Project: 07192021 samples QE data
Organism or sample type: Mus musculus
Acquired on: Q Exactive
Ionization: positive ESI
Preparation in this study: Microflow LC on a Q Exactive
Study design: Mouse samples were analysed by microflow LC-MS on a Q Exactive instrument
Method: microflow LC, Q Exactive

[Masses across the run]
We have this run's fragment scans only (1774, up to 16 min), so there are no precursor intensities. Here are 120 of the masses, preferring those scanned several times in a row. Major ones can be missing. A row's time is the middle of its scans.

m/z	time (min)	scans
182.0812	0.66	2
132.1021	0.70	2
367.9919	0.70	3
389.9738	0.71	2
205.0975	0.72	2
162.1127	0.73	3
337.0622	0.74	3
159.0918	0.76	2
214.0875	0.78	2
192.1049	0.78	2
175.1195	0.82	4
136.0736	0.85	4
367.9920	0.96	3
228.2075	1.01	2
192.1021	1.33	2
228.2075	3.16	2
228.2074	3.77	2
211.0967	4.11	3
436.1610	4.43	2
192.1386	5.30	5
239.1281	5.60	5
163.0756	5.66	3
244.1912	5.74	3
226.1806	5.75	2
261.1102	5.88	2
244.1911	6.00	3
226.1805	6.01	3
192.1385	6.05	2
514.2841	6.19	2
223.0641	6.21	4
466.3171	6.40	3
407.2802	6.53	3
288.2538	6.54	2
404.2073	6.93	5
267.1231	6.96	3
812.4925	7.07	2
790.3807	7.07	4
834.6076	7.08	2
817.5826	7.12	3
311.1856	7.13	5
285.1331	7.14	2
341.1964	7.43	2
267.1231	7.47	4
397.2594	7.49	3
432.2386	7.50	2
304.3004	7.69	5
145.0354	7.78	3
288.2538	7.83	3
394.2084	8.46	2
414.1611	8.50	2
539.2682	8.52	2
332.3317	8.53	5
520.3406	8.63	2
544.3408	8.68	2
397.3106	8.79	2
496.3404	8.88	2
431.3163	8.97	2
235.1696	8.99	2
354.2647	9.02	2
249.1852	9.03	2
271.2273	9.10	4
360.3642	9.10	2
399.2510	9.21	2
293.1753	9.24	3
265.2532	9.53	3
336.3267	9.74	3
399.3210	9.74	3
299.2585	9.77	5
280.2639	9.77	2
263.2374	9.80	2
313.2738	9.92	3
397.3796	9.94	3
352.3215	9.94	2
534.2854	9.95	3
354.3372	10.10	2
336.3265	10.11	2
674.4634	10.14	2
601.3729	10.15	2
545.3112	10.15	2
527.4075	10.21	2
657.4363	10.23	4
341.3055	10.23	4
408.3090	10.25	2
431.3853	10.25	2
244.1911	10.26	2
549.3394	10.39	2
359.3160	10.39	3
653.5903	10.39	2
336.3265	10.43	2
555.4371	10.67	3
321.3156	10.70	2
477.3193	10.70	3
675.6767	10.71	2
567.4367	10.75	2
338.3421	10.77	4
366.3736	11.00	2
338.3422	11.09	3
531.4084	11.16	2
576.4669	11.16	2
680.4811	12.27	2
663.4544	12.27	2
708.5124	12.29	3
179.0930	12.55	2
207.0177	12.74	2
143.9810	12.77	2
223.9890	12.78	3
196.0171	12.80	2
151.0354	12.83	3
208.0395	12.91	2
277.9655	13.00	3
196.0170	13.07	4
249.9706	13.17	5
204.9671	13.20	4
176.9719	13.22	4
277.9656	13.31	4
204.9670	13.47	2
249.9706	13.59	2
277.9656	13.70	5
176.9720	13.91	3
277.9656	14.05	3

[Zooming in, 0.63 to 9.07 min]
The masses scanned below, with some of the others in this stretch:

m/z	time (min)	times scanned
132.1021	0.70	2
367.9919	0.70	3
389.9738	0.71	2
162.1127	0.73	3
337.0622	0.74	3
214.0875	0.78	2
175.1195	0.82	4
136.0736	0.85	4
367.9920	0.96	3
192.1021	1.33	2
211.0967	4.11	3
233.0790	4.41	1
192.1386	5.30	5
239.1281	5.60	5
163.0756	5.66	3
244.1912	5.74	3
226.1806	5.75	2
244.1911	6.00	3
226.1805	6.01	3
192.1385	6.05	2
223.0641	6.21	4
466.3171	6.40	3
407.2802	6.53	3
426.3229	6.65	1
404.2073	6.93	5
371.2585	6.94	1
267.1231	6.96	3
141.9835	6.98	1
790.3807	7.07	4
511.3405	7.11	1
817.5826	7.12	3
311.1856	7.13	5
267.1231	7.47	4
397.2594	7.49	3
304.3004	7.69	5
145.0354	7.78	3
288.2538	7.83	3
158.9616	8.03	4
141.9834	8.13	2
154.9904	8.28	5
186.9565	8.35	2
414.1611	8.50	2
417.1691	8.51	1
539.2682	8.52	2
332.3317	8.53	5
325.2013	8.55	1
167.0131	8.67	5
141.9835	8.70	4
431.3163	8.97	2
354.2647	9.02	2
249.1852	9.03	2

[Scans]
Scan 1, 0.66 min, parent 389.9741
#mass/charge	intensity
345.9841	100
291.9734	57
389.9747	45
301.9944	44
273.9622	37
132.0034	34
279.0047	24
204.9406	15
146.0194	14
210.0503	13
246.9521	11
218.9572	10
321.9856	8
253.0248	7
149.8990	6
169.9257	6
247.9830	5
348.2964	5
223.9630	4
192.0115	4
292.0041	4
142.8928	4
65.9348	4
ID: Neutral losses: CO2 to 345.9841. Candidate ion formulas, none certain: C10H9NNaO12S+ 0.08. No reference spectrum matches.

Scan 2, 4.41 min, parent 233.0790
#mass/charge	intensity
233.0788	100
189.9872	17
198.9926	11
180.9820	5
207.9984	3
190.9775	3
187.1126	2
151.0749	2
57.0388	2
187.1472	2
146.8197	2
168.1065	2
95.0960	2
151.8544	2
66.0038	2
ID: Best ion formula, uncertain: C11H14NaO4+. A better scan would help confirm this.

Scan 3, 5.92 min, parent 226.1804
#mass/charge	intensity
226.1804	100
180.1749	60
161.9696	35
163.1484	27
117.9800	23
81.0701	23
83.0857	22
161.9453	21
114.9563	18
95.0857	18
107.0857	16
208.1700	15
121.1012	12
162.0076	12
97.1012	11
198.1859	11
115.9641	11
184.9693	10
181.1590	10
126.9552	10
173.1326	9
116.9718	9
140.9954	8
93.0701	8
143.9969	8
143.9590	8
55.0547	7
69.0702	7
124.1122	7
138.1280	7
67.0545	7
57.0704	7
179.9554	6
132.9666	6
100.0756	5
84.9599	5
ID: Best ion formula, uncertain: C13H24NO2+.
Fragment ions:
m/z 55.0547 C4H7+ (loss of C9H17NO2)
m/z 57.0704 C4H9+ (loss of C9H15NO2)
m/z 67.0545 C5H7+ (loss of C8H17NO2)
m/z 69.0702 C5H9+ (loss of C8H15NO2)
m/z 81.0701 C6H9+ (loss of C7H15NO2)
m/z 83.0857 C6H11+ (loss of C7H13NO2)
m/z 93.0701 C7H9+ (loss of C6H15NO2)
m/z 95.0857 C7H11+ (loss of C6H13NO2)
m/z 97.1012 C7H13+ (loss of C6H11NO2)
m/z 100.0756 C5H10NO+ (loss of C8H14O)
m/z 107.0857 C8H11+ (loss of C5H13NO2)
m/z 121.1012 C9H13+ (loss of C4H11NO2)
m/z 124.1122 C8H14N+ (loss of C5H10O2)
m/z 138.1280 C9H16N+ (loss of C4H8O2)
m/z 163.1484 C12H19+ (loss of CH5NO2)
m/z 173.1326 C13H17+ (loss of 2 H2O + NH3)
m/z 180.1749 C12H22N+ (loss of CH2O2)
m/z 181.1590 C12H21O+ (loss of CH3NO)
m/z 198.1859 C12H24NO+ (loss of CO)
m/z 208.1700 C13H22NO+ (loss of H2O)
m/z 226.1804 C13H24NO2+ precursor
Chance of each structure for C13H25NO3 [M+H-H2O]+:
13-amino-13-oxotridecanoic acid, NC(=O)CCCCCCCCCCCC(=O)O (in silico), p=0.11
something else, p=0.89

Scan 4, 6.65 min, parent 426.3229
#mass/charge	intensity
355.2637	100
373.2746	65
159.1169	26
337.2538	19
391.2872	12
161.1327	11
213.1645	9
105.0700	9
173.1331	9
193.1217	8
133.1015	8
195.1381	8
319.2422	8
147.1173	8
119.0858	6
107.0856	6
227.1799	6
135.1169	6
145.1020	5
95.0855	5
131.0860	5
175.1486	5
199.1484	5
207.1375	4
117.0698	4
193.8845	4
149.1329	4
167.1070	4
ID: [M+NH4]+ of C24H40O5; best candidate, uncertain: Muricholic acid, CC(CCC(=O)O)C1CCC2C3C(O)C(O)C4CC(O)CCC4(C)C3CCC12C. Likely class: Steroids and steroid derivatives.
Fragment ions:
m/z 95.0855 C7H11+
m/z 105.0700 C8H9+
m/z 107.0856 C8H11+
m/z 117.0698 C9H9+
m/z 119.0858 C9H11+
m/z 131.0860 C10H11+
m/z 133.1015 C10H13+
m/z 135.1169 C10H15+
m/z 145.1020 C11H13+
m/z 147.1173 C11H15+
m/z 159.1169 C12H15+
m/z 161.1327 C12H17+
m/z 173.1331 C13H17+
m/z 175.1486 C13H19+
m/z 193.1217 C12H17O2+
m/z 195.1381 C12H19O2+
m/z 199.1484 C15H19+
m/z 207.1375 C13H19O2+
m/z 213.1645 C16H21+
m/z 227.1799 C17H23+
m/z 337.2538 C24H33O+
m/z 355.2637 C24H35O2+
m/z 373.2746 C24H37O3+ (loss of 2 H2O + NH3)
Chance of each structure for C24H40O5 [M+NH4]+:
Muricholic acid, CC(CCC(=O)O)C1CCC2C3C(O)C(O)C4CC(O)CCC4(C)C3CCC12C, p=0.61
CC(CCC(=O)O)C1CCC2C3C(O)CC4CC(O)CCC4(C)C3C(O)CC12C, p=0.05
something else, p=0.34

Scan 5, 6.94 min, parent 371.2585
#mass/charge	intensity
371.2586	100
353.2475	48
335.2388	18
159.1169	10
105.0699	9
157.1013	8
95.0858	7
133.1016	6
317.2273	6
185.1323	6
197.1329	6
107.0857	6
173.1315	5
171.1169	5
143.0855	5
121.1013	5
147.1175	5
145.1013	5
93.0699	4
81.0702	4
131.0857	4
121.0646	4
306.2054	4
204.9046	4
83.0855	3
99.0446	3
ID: C24H35O3+; most likely C24H38O5 as [M+H-2H2O]+. No structure assigned. Likely class: Steroids and steroid derivatives.
Fragment ions:
m/z 81.0702 C6H9+
m/z 83.0855 C6H11+
m/z 93.0699 C7H9+
m/z 95.0858 C7H11+
m/z 99.0446 C5H7O2+
m/z 105.0699 C8H9+
m/z 107.0857 C8H11+
m/z 121.0646 C8H9O+
m/z 121.1013 C9H13+
m/z 131.0857 C10H11+
m/z 133.1016 C10H13+
m/z 143.0855 C11H11+
m/z 145.1013 C11H13+
m/z 147.1175 C11H15+
m/z 157.1013 C12H13+
m/z 159.1169 C12H15+
m/z 171.1169 C13H15+
m/z 185.1323 C14H17+ (loss of C10H18O3)
m/z 197.1329 C15H17+ (loss of C9H18O3)
m/z 317.2273 C24H29+ (loss of 3 H2O)
m/z 353.2475 C24H33O2+ (loss of H2O)
m/z 371.2586 C24H35O3+ precursor
Chance of each structure for C24H38O5 [M+H-2H2O]+:
CC(CCC(=O)O)C1CCC2C3C(=CC(O)C12C)C1(C)CCC(O)CC1CC3O, p=0.12
CC(CCC(=O)O)C1CCC2C3C(=O)C(O)C4CC(O)CCC4(C)C3CCC12C, p=0.10
CC(CCC(=O)O)C1CCC2C3C(O)C=C4CC(O)CCC4(C)C3C(O)CC12C, p=0.03
something else, p=0.75

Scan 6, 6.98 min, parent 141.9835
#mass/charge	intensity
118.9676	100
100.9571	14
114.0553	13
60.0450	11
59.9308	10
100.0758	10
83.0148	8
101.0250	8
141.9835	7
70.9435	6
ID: Formula: undetermined. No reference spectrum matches.

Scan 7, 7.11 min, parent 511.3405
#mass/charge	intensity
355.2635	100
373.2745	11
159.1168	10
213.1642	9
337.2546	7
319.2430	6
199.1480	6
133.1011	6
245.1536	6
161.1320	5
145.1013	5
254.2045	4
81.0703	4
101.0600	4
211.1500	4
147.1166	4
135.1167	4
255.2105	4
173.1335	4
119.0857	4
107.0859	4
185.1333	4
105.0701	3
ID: Formula: undetermined. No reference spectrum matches.

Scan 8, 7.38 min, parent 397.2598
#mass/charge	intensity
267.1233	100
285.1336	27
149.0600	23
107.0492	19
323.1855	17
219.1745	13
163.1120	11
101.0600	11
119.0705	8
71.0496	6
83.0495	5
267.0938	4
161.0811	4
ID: [M+H]+ of C22H36O6, probably CC(C)(C)c1cc(CCC(=O)OCC(CO)(CO)CO)cc(C(C)(C)C)c1O. Likely class: Fatty Acyls.
Fragment ions:
m/z 71.0496 C4H7O+
m/z 83.0495 C5H7O+
m/z 101.0600 C5H9O2+
m/z 107.0492 C7H7O+ hydroxybenzyl
m/z 119.0705 C5H11O3+ (*CC(CO)(CO)CO)
m/z 149.0600 C9H9O2+
m/z 163.1120 C11H15O+
m/z 219.1745 C15H23O+ (*Cc1cc(C(C)(C)C)c(O)c(C(C)(C)C)c1)
m/z 267.1233 C14H19O5+ (loss of C8H18O)
m/z 285.1336 C14H21O6+ (loss of C8H16)
m/z 323.1855 C18H27O5+ (loss of C4H10O)
Chance of each structure for C22H36O6 [M+H]+:
CC(C)(C)c1cc(CCC(=O)OCC(CO)(CO)CO)cc(C(C)(C)C)c1O, p=0.71
CC(C)(C)c1cc(CCC(=O)C(O)C(CO)(CO)CO)cc(C(C)(C)C)c1O, p=0.03
something else, p=0.26

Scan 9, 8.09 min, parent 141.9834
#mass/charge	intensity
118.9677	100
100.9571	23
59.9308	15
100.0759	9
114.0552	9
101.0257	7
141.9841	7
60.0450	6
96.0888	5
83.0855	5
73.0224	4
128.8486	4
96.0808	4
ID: Formula: undetermined. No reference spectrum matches.

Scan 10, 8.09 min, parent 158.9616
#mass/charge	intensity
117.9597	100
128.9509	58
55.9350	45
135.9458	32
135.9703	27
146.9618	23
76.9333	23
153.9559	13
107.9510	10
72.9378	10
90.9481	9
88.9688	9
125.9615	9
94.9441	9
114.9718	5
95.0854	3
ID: Reads as salt cluster ion.

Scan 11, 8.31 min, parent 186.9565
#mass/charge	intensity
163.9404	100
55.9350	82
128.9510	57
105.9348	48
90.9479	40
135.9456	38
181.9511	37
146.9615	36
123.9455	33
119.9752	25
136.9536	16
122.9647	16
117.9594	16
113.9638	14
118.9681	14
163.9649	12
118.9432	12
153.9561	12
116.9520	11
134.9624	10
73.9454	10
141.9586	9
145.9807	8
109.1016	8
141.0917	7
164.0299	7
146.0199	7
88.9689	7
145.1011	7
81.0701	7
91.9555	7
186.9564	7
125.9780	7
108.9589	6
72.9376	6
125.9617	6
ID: Reads as inorganic or metal-containing ion.

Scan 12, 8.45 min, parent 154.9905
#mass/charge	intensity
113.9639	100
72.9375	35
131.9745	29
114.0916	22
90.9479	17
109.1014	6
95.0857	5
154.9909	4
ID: Probably not a sample metabolite as such: iron adduct ion, FeC4H7N2O+.

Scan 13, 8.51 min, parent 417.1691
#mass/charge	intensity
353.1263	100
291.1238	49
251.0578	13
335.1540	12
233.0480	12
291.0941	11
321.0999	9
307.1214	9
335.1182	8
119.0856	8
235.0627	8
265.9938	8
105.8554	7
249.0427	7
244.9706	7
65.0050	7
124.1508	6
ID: Candidate ion formulas, none certain: C20H26N4O4P+ 0.15. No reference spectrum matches.

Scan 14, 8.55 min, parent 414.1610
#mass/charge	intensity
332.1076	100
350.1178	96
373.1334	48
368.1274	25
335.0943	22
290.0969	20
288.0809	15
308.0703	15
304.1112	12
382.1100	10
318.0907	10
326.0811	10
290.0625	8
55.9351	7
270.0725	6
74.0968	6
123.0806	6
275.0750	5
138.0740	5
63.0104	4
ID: Formula: undetermined. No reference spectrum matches.

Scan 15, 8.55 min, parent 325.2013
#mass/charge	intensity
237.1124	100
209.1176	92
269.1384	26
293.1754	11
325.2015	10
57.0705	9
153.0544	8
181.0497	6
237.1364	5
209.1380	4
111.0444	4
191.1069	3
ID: C18H29O5+; most likely C18H28O5 as [M+H]+. No structure assigned.
Fragment ions:
m/z 57.0705 C4H9+
m/z 153.0544 C8H9O3+ (loss of C10H20O2)
m/z 181.0497 C9H9O4+ (loss of C9H20O)
m/z 209.1176 C12H17O3+ (loss of C6H12O2)
m/z 237.1124 C13H17O4+ (loss of C5H12O)
m/z 269.1384 C14H21O5+ (loss of C4H8)
m/z 293.1754 C17H25O4+ (loss of CH4O)
m/z 325.2015 C18H29O5+ precursor

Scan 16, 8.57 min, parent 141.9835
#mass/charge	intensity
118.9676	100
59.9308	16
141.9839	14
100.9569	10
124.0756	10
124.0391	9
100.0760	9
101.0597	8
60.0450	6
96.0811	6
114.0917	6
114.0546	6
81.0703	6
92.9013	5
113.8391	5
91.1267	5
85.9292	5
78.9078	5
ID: Formula: undetermined. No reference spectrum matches.

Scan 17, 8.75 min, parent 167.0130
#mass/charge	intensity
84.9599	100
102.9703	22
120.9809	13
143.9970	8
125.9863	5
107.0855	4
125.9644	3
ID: Reads as inorganic or metal-containing ion.

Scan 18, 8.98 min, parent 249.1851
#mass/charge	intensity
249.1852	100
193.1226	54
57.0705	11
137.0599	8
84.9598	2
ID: [M+H]+ of C16H24O2, probably 3',5'-Bis(tert-butyl)-4'-hydroxyacetophenone, CC(=O)c1cc(C(C)(C)C)c(O)c(C(C)(C)C)c1.
Fragment ions:
m/z 57.0705 C4H9+ (*C(C)(C)C)
m/z 137.0599 C8H9O2+ (loss of C8H16)
m/z 193.1226 C12H17O2+ (*c1cc(C(C)=O)cc(C(C)(C)C)c1O)
m/z 249.1852 C16H25O2+ precursor
Chance of each structure for C16H24O2 [M+H]+:
3',5'-Bis(tert-butyl)-4'-hydroxyacetophenone, CC(=O)c1cc(C(C)(C)C)c(O)c(C(C)(C)C)c1, p=0.75
1-(3,5-ditert-butyl-2-hydroxyphenyl)ethanone, CC(=O)c1cc(C(C)(C)C)cc(C(C)(C)C)c1O, p=0.03
7-tert-butyl-2,2,8-trimethyl-3,4-dihydrochromen-6-ol, Cc1c2c(cc(O)c1C(C)(C)C)CCC(C)(C)O2, p=0.03
something else, p=0.19

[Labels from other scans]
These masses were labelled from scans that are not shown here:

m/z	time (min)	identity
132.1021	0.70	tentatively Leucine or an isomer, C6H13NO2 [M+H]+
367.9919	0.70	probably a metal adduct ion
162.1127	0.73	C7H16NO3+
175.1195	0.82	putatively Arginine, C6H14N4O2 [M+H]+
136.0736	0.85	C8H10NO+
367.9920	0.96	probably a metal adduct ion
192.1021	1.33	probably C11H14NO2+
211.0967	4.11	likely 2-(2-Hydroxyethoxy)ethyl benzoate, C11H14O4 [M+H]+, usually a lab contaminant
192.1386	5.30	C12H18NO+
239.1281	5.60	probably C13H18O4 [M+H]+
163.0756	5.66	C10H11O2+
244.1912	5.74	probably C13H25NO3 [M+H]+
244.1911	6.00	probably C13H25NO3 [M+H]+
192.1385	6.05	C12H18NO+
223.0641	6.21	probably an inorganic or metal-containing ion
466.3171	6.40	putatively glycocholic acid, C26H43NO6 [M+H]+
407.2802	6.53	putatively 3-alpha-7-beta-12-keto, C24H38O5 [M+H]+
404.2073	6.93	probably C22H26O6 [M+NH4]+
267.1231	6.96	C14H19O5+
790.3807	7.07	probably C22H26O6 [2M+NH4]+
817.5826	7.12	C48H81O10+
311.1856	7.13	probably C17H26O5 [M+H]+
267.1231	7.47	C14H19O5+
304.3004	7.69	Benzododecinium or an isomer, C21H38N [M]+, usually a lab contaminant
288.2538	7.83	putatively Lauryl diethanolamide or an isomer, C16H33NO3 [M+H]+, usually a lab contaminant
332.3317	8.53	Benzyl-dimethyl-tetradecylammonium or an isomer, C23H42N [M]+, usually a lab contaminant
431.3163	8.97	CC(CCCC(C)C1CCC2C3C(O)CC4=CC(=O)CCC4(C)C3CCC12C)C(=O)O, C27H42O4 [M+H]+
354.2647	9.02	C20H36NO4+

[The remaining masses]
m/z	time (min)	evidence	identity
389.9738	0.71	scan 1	unknown
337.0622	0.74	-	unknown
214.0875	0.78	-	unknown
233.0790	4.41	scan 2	tentatively C11H14NaO4+
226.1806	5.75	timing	probably [M+H-H2O]+ of the molecule that gives 244.1912 (C13H25NO3)
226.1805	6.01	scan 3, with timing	probably [M+H-H2O]+ of the molecule that gives 244.1911 (C13H25NO3)
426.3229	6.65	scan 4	tentatively Muricholic acid, C24H40O5 [M+NH4]+
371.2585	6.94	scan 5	probably C24H38O5 [M+H-2H2O]+
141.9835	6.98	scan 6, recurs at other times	unknown (perhaps background, or a peak's tail)
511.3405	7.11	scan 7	unknown
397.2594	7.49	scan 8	likely CC(C)(C)c1cc(CCC(=O)OCC(CO)(CO)CO)cc(C(C)(C)C)c1O, C22H36O6 [M+H]+, usually a lab contaminant
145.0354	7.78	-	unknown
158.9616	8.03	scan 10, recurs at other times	probably a salt cluster ion (perhaps background, or a peak's tail)
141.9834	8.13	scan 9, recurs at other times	unknown (perhaps background, or a peak's tail)
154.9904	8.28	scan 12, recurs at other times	probably an iron adduct ion (perhaps background, or a peak's tail)
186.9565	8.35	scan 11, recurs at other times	probably an inorganic or metal-containing ion (perhaps background, or a peak's tail)
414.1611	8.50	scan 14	unknown
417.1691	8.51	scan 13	unknown
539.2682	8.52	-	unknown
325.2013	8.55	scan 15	probably C18H28O5 [M+H]+
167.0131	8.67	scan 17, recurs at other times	probably an inorganic or metal-containing ion (perhaps background, or a peak's tail)
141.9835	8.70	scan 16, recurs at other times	unknown (perhaps background, or a peak's tail)
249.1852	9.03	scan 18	likely 3',5'-Bis(tert-butyl)-4'-hydroxyacetophenone, C16H24O2 [M+H]+, usually a lab contaminant

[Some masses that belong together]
- At 5.74 min, 2 masses probably come from one molecule, C13H25NO3: 244.1912 [M+H]+ and 226.1806 [M+H-H2O]+.
- At 6.00 min, 2 masses probably come from one molecule, C13H25NO3: 244.1911 [M+H]+ and 226.1805 [M+H-H2O]+.